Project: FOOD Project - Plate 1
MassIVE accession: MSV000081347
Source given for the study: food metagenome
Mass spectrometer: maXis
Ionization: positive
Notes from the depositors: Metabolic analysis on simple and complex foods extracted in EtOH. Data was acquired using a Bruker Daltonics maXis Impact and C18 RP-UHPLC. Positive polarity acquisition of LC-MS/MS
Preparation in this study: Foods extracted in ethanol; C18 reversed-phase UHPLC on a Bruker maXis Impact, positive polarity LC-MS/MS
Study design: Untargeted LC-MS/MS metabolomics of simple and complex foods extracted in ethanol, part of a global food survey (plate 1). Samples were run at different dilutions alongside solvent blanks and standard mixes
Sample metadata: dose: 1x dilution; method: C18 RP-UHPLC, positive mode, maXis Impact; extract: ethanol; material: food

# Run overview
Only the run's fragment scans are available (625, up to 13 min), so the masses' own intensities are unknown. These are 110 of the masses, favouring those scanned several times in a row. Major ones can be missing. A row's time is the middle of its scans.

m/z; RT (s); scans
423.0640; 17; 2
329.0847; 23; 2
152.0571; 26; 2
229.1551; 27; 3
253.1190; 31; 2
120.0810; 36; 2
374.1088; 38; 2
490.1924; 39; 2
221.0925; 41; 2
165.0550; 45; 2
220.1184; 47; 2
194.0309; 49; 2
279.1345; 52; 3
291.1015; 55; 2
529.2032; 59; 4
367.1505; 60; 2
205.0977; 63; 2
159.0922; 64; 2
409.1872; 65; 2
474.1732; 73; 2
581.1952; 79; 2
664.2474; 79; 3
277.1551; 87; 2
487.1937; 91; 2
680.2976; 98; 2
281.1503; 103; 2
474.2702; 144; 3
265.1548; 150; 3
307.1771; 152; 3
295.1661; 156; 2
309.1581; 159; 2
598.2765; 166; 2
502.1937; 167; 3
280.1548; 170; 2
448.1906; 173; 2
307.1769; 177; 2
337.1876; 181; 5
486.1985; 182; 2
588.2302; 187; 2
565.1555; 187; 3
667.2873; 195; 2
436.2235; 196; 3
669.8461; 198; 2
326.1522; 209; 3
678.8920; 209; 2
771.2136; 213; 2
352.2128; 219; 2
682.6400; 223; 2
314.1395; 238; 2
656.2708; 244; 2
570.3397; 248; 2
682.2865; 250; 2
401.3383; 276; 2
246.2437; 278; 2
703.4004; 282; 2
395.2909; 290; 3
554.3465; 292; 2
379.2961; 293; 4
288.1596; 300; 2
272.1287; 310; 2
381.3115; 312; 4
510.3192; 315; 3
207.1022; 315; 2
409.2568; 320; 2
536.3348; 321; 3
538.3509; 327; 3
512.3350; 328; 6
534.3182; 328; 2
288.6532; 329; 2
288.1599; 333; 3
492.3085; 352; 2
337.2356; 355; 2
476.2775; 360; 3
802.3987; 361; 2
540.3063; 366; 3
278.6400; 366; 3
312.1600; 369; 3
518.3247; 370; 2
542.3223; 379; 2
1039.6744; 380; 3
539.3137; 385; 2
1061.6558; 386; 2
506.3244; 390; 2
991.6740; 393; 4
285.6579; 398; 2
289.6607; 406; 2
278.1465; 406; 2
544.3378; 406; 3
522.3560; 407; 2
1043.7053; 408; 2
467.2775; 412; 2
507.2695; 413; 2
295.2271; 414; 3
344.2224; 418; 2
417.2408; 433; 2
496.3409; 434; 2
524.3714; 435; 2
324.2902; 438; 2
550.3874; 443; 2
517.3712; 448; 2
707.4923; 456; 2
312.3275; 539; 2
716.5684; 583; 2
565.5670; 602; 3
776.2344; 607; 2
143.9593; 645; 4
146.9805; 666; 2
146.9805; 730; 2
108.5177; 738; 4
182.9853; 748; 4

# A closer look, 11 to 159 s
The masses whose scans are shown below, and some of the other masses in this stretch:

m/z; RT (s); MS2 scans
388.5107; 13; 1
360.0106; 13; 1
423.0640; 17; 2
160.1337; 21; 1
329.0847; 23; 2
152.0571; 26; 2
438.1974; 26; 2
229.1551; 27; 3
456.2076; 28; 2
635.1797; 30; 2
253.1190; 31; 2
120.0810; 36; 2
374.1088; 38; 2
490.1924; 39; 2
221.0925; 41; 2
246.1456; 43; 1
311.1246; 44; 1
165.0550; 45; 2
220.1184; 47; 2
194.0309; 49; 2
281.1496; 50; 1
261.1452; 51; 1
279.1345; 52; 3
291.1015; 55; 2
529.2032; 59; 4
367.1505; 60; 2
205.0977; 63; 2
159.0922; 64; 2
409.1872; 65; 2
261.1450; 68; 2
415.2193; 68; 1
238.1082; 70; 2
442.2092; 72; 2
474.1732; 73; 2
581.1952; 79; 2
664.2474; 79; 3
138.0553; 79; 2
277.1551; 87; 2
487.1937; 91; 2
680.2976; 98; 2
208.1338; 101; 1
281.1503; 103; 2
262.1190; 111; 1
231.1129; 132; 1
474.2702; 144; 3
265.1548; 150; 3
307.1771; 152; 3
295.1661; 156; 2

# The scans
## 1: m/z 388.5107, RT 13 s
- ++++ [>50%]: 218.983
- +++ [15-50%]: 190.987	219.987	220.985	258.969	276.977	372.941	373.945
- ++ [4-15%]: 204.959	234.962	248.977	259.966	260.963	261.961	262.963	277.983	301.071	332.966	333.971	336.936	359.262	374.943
Reads as inorganic or metal-containing ion.

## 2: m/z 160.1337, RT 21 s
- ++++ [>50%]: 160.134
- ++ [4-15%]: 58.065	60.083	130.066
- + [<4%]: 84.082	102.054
Ion formula C8H18NO2+; adduct and structure open.

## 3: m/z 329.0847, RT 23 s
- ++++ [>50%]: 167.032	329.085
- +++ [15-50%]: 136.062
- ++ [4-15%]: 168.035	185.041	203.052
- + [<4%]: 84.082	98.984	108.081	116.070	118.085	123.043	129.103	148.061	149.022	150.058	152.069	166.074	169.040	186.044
Ion C12H18NaO9+, likely [M+Na]+ of C12H18O9; structure open. This scan alone may not settle the call.
Candidates for C12H18O9 [M+Na]+, with the chance of each:
  CC1OC(CO)=C(OC2OC(CO)C(O)C(O)C2O)C1=O (0.05)
  Penicitriketo, CC(=O)C1(O)C=C(OC2OC(CO)C(O)C(O)C2O)CO1 (0.04)
  CC1=C(OC2OC(CO)C(O)C(O)C2O)C(=O)C(O)CO1 (in silico) (0.03)
  other (0.88)
Annotated peaks:
  167.032 C6H8NaO4+ loss of C6H10O5
  185.041 C6H10NaO5+ loss of C6H8O4
  329.085 C12H18NaO9+ precursor

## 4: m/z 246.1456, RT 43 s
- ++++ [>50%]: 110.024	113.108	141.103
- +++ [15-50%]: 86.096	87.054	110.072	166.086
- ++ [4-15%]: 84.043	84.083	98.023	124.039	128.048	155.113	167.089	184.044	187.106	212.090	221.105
Tentatively Asn-Leu, CC(C)CC(NC(=O)C(N)CC(N)=O)C(=O)O or a related isomer (C10H19N3O4, [M+H]+).
Annotated peaks:
  86.096 C5H12N+ loss of C5H8N2O4
  110.024 C5H4NO2+
  110.072 C5H8N3+ loss of C5H12O4
  113.108 C6H13N2+ loss of C4H7NO4
  124.039 C6H6NO2+
  141.103 C7H13N2O+ loss of C3H7NO3
  166.086 C9H12NO2+

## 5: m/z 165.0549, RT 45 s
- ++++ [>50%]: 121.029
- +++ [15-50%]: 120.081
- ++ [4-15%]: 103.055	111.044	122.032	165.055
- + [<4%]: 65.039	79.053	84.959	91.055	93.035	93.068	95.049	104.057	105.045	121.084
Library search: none. Formula candidates: C9H9O3+ 0.91. Under C9H9O3+: assigned product ions: 121.029 C7H5O2+, 111.044 C6H7O2+, 103.055 C8H7+.

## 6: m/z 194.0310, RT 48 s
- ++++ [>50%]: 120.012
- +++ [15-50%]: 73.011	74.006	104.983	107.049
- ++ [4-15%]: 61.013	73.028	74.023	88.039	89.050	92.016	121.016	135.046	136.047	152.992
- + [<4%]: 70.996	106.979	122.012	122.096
[M+H]+ of C6H11NO2S2; best candidate, uncertain: s-allylmercaptocysteine, C=CCSSCC(N)C(=O)O. Class: Carboxylic acids and derivatives.
Candidates for C6H11NO2S2 [M+H]+, with the chance of each:
  s-allylmercaptocysteine, C=CCSSCC(N)C(=O)O (0.53)
  C=C(C)SSCC(N)C(=O)O (in silico) (0.04)
  C=CCSSNC(C)C(=O)O (in silico) (0.03)
  other (0.40)
Annotated peaks:
  73.011 C3H5S+ loss of C3H7NO2S
  73.028 C3H5O2+ loss of C3H7NS2
  74.006 C2H4NS+ loss of C4H8O2S
  74.023 C2H4NO2+ loss of C4H8S2
  88.039 C3H6NO2+ loss of C3H6S2
  92.016 C2H6NOS+ loss of C4H6OS
  104.983 C3H5S2+ loss of C3H7NO2
  120.012 C3H6NO2S+ loss of C3H6S

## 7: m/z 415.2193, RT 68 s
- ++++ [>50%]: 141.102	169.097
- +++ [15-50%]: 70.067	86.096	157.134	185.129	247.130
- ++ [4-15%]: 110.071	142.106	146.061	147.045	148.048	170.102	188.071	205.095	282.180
Tentative composition C18H31N4O7+.
Candidates for C18H30N4O7 [M+H]+, with the chance of each:
  CCC(C)C(NC(=O)C(C)NC(=O)C1CCCN1)C(=O)NC(CC(=O)O)C(=O)O (in silico) (0.08)
  CC(C)CC(NC(=O)C(C)NC(=O)C1CCCN1)C(=O)NC(CC(=O)O)C(=O)O (in silico) (0.05)
  other (0.87)
Annotated peaks:
  86.096 C5H12N+
  110.071 C5H8N3+
  141.102 C7H13N2O+
  146.061 C9H8NO+
  147.045 C9H7O2+
  157.134 C8H17N2O+
  169.097 C8H13N2O2+
  185.129 C9H17N2O2+
  188.071 C11H10NO2+
  247.130 C10H19N2O5+ loss of C8H12N2O2
  282.180 C14H24N3O3+ loss of C4H7NO4

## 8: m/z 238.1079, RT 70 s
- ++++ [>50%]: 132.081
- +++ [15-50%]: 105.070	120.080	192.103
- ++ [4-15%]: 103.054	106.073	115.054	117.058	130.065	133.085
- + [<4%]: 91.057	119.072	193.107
Tentatively 2-[(2-methoxyacetyl)amino]-3-phenylpropanoic acid, COCC(=O)NC(Cc1ccccc1)C(=O)O or a related isomer (C12H15NO4, [M+H]+).
Candidates for C12H15NO4 [M+H]+, with the chance of each:
  2-[(2-methoxyacetyl)amino]-3-phenylpropanoic acid, COCC(=O)NC(Cc1ccccc1)C(=O)O (0.34)
  N-lactoyl-phenylalanine, CC(O)C(=O)NC(Cc1ccccc1)C(=O)O (0.05)
  other (0.61)
Annotated peaks:
  103.054 C8H7+ loss of C4H9NO4
  105.070 C8H9+ loss of C4H7NO4
  115.054 C9H7+ loss of C3H9NO4
  117.058 C8H7N+•
  120.080 C8H10N+ loss of C4H6O4
  130.065 C9H8N+ loss of C3H8O4
  132.081 C9H10N+ loss of C3H6O4
  192.103 C11H14NO2+ loss of CH2O2

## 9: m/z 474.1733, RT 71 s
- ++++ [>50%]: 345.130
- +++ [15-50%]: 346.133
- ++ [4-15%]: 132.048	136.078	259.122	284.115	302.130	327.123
[M+H]+ of C20H23N7O7, probably Folinic acid, Nc1nc(=O)c2c([nH]1)NCC(CNc1ccc(C(=O)NC(CCC(=O)O)C(=O)O)cc1)N2C=O.
Candidates for C20H23N7O7 [M+H]+, with the chance of each:
  Folinic acid, Nc1nc(=O)c2c([nH]1)NCC(CNc1ccc(C(=O)NC(CCC(=O)O)C(=O)O)cc1)N2C=O (0.74)
  CN1C(=O)c2nc(N)nc(=O)n2CC1CNc1ccc(C(=O)NC(CCC(=O)O)C(=O)O)cc1 (0.05)
  10-Formyltetrahydrofolate, Nc1nc2c(c(=O)[nH]1)NC(CN(C=O)c1ccc(C(=O)NC(CCC(=O)O)C(=O)O)cc1)CN2 (0.03)
  other (0.18)
Annotated peaks:
  345.130 C15H17N6O4+ loss of C5H7NO3

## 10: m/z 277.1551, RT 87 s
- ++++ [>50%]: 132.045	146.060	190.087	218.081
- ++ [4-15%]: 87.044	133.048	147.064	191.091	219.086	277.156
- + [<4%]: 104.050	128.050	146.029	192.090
Tentative composition C15H21N2O3+.
Candidates for C15H21N2O3 [M]+, with the chance of each:
  C[N+](C)(C)CCOC(=O)CC1C(=O)Nc2ccccc21 (in silico) (0.13)
  other (0.87)
Annotated peaks:
  87.044 C4H7O2+ loss of C11H14N2O
  132.045 C8H6NO+ loss of C7H15NO2
  146.060 C9H8NO+ loss of C6H13NO2
  190.087 C11H12NO2+ loss of C4H9NO
  218.081 C12H12NO3+ loss of C3H9N
  277.156 C15H21N2O3+ precursor

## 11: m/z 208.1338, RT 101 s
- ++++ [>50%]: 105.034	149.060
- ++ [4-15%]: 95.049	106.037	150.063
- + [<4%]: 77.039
[M]+ of C12H18NO2; best candidate, uncertain: Benzoylcholine, C[N+](C)(C)CCOC(=O)c1ccccc1.
Candidates for C12H18NO2 [M]+, with the chance of each:
  Benzoylcholine, C[N+](C)(C)CCOC(=O)c1ccccc1 (0.67)
  other (0.33)
Annotated peaks:
  95.049 C6H7O+ loss of C6H11NO
  105.034 C7H5O+ loss of C5H13NO
  149.060 C9H9O2+ loss of C3H9N

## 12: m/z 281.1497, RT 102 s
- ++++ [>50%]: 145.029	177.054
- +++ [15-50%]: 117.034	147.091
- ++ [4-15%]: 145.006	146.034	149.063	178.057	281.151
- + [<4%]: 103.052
Ion C14H21N2O4+, likely [M+H]+ of C14H20N2O4; structure open.
Candidates for C14H20N2O4 [M+H]+, with the chance of each:
  COc1cc(C=CC(O)=NCCC(O)CN)ccc1O (0.21)
  COc1cc(C=CC(=O)N(O)CCCCN)ccc1O (0.19)
  COc1cc(C=CC(=O)NCC(O)CCN)ccc1O (0.15)
  other (0.45)
Annotated peaks:
  117.034 C8H5O+ loss of C6H16N2O3
  145.029 C9H5O2+
  177.054 C10H9O3+ loss of C4H12N2O
  281.151 C14H21N2O4+ precursor

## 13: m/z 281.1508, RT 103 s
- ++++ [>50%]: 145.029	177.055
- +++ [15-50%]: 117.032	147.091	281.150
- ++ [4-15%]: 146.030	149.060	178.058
Ion C14H21N2O4+, likely [M+H]+ of C14H20N2O4; structure open.
Candidates for C14H20N2O4 [M+H]+, with the chance of each:
  COc1cc(C=CC(O)=NCCC(O)CN)ccc1O (0.21)
  COc1cc(C=CC(=O)N(O)CCCCN)ccc1O (0.19)
  COc1cc(C=CC(=O)NCC(O)CCN)ccc1O (0.15)
  other (0.45)
Annotated peaks:
  145.029 C9H5O2+
  149.060 C9H9O2+ loss of C5H12N2O2
  177.055 C10H9O3+ loss of C4H12N2O
  281.150 C14H21N2O4+ precursor

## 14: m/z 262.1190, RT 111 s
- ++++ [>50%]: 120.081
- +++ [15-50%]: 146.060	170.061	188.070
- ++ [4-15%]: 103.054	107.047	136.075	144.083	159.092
Ion C13H16N3O3+, likely [M+H]+ of C13H15N3O3; structure open.
Candidates for C13H15N3O3 [M+H]+, with the chance of each:
  Glycyl-tryptophan, NCC(=O)NC(Cc1c[nH]c2ccccc12)C(=O)O (0.36)
  other (0.64)
Annotated peaks:
  103.054 C8H7+ loss of C5H9N3O3
  120.081 C8H10N+ loss of C5H6N2O3
  136.075 C8H10NO+ loss of C5H6N2O2
  146.060 C9H8NO+ loss of C4H8N2O2
  159.092 C10H11N2+ loss of C3H5NO3
  170.061 C11H8NO+ loss of C2H8N2O2

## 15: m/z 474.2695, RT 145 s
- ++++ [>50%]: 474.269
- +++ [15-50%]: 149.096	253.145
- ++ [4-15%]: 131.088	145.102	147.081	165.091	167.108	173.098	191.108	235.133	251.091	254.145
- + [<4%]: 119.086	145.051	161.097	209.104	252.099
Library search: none. No confident formula. Small ions: 145.102 C11H13+, 119.086 C9H11+.

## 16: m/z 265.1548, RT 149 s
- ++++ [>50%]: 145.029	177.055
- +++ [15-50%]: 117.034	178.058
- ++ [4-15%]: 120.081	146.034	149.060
[M+H]+ of Feruloylputrescine (C14H20N2O3); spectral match. COc1cc(C=CC(=O)NCCCCN)ccc1O.
Annotated peaks:
  117.034 C8H5O+ loss of C6H16N2O2
  145.029 C9H5O2+
  149.060 C9H9O2+ (*C=Cc1ccc(O)c(OC)c1)
  177.055 C10H9O3+ feruloyl acylium

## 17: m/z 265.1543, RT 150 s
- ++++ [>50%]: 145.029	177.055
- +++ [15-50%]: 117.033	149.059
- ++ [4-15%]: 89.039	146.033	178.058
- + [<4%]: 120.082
Putatively Feruloylputrescine (C14H20N2O3, [M+H]+): N(CCCCN)C(=O)C=Cc1ccc(O)c(OC)c1.
Annotated peaks:
  89.039 C7H5+ loss of C7H16N2O3
  117.033 C8H5O+ loss of C6H16N2O2
  145.029 C9H5O2+
  149.059 C9H9O2+ (*C=Cc1ccc(O)c(OC)c1)
  177.055 C10H9O3+ feruloyl acylium

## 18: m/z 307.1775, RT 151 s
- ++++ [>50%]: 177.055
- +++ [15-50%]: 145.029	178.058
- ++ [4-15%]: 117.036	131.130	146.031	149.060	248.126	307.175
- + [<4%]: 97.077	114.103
Tentative: Feruloyl agmatine (C15H22N4O3, [M+H]+), COc1cc(C=CC(=O)NCCCCN=C(N)N)ccc1O, or a close isomer.
Annotated peaks:
  114.103 C5H12N3+ loss of C10H11NO3
  145.029 C9H5O2+ loss of C6H18N4O
  149.060 C9H9O2+ loss of C6H14N4O
  177.055 C10H9O3+ loss of C5H14N4
  307.175 C15H23N4O3+ precursor

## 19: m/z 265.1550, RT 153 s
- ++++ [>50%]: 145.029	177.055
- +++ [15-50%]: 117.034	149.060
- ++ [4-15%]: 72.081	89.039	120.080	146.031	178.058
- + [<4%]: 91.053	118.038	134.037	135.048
Feruloylputrescine, C14H20N2O3, [M+H]+, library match (level 2). SMILES COc1cc(C=CC(=O)NCCCCN)ccc1O.
Annotated peaks:
  72.081 C4H10N+ (*CCCCN)
  89.039 C7H5+ loss of C7H16N2O3
  117.034 C8H5O+ loss of C6H16N2O2
  145.029 C9H5O2+
  149.060 C9H9O2+ (*C=Cc1ccc(O)c(OC)c1)
  177.055 C10H9O3+ feruloyl acylium

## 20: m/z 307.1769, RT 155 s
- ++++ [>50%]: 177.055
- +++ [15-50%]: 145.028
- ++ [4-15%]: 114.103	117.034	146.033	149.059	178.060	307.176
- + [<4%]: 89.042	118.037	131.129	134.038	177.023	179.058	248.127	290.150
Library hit: Feruloyl agmatine; C15H22N4O3; [M+H]+; COc1cc(C=CC(=O)NCCCCN=C(N)N)ccc1O.
Annotated peaks:
  114.103 C5H12N3+ (*CCCCN=C(N)N)
  117.034 C8H5O+ loss of C7H18N4O2
  131.129 C5H15N4+ (*NCCCCN=C(N)N)
  145.028 C9H5O2+ loss of C6H18N4O
  177.055 C10H9O3+ feruloyl acylium
  290.150 C15H20N3O3+ loss of NH3
  307.176 C15H23N4O3+ precursor

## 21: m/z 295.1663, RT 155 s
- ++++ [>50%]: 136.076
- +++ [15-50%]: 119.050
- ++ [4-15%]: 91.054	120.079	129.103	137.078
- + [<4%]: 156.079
H-Tyr-Leu-OH, CC(C)CC(NC(=O)C(N)Cc1ccc(O)cc1)C(=O)O or a close isomer (C15H22N2O4, [M+H]+).
Candidates for C15H22N2O4 [M+H]+, with the chance of each:
  H-Tyr-Leu-OH, CC(C)CC(NC(=O)C(N)Cc1ccc(O)cc1)C(=O)O (0.40)
  H-Tyr-Ile-OH, CCC(C)C(NC(=O)C(N)Cc1ccc(O)cc1)C(=O)O (0.09)
  other (0.51)
Annotated peaks:
  91.054 C7H7+
  119.050 C8H7O+ loss of C7H16N2O3
  129.103 C6H13N2O+ loss of C9H10O3
  136.076 C8H10NO+ loss of C7H13NO3

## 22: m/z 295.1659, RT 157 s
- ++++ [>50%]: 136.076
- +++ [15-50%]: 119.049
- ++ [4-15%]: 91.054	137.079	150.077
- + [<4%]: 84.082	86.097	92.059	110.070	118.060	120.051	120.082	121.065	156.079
H-Tyr-Leu-OH, CC(C)CC(NC(=O)C(N)Cc1ccc(O)cc1)C(=O)O or a close isomer (C15H22N2O4, [M+H]+).
Candidates for C15H22N2O4 [M+H]+, with the chance of each:
  H-Tyr-Leu-OH, CC(C)CC(NC(=O)C(N)Cc1ccc(O)cc1)C(=O)O (0.41)
  H-Tyr-Ile-OH, CCC(C)C(NC(=O)C(N)Cc1ccc(O)cc1)C(=O)O (0.09)
  other (0.50)
Annotated peaks:
  91.054 C7H7+
  119.049 C8H7O+ loss of C7H16N2O3
  136.076 C8H10NO+ loss of C7H13NO3
  150.077 C5H12NO4+ loss of C10H11N

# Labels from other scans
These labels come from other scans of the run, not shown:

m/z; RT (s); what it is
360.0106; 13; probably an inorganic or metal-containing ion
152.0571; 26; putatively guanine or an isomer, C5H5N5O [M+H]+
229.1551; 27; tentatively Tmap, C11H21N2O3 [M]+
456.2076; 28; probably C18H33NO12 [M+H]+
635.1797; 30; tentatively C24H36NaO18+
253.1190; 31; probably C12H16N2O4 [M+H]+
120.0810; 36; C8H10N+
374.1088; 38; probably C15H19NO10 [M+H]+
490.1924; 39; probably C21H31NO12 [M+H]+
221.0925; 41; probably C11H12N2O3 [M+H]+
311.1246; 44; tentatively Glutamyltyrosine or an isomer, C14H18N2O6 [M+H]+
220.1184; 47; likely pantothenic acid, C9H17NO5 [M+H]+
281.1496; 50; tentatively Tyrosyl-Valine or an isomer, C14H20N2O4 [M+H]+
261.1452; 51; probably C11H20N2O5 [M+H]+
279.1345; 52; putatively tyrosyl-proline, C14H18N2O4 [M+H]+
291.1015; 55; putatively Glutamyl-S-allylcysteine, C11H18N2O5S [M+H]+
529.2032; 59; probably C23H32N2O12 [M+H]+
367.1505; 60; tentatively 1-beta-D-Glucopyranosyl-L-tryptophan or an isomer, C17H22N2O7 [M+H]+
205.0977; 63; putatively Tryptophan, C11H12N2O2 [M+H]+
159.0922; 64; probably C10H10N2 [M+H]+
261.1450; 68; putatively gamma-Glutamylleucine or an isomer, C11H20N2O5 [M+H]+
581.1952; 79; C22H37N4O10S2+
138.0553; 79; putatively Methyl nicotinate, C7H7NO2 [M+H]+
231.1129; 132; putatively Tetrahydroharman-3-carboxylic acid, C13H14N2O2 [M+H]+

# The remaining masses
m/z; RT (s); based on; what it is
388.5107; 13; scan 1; probably an inorganic or metal-containing ion
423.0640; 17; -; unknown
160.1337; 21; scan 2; probably C8H18NO2+
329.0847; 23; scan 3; probably C12H18O9 [M+Na]+
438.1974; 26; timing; probably [M+H-H2O]+ of the molecule that gives 456.2076 (C18H33NO12)
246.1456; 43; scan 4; tentatively Asn-Leu or an isomer, C10H19N3O4 [M+H]+
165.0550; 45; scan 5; unknown
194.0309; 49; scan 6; tentatively s-allylmercaptocysteine, C6H11NO2S2 [M+H]+
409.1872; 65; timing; probably [2M+H]+ of the molecule that gives 205.0977 (putatively Tryptophan)
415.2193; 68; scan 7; tentatively C18H31N4O7+
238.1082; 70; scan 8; tentatively 2-[(2-methoxyacetyl)amino]-3-phenylpropanoic acid or an isomer, C12H15NO4 [M+H]+
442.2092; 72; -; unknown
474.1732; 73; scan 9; likely Folinic acid, C20H23N7O7 [M+H]+
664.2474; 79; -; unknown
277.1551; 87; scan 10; tentatively C15H21N2O3+
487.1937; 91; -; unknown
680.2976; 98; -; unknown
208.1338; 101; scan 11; tentatively Benzoylcholine, C12H18NO2 [M]+
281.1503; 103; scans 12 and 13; probably C14H20N2O4 [M+H]+
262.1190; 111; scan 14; probably C13H15N3O3 [M+H]+
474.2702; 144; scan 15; unknown
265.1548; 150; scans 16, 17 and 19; putatively Feruloylputrescine, C14H20N2O3 [M+H]+
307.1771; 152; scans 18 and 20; putatively Feruloyl agmatine, C15H22N4O3 [M+H]+
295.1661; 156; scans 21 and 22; H-Tyr-Leu-OH or an isomer, C15H22N2O4 [M+H]+

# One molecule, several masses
- At 28 s, 2 masses probably come from one molecule, C18H33NO12: 456.2076 [M+H]+ and 438.1974 [M+H-H2O]+.
- At 63 s, 2 masses probably come from one molecule, putatively Tryptophan (C11H12N2O2): 205.0977 [M+H]+ and 409.1872 [2M+H]+.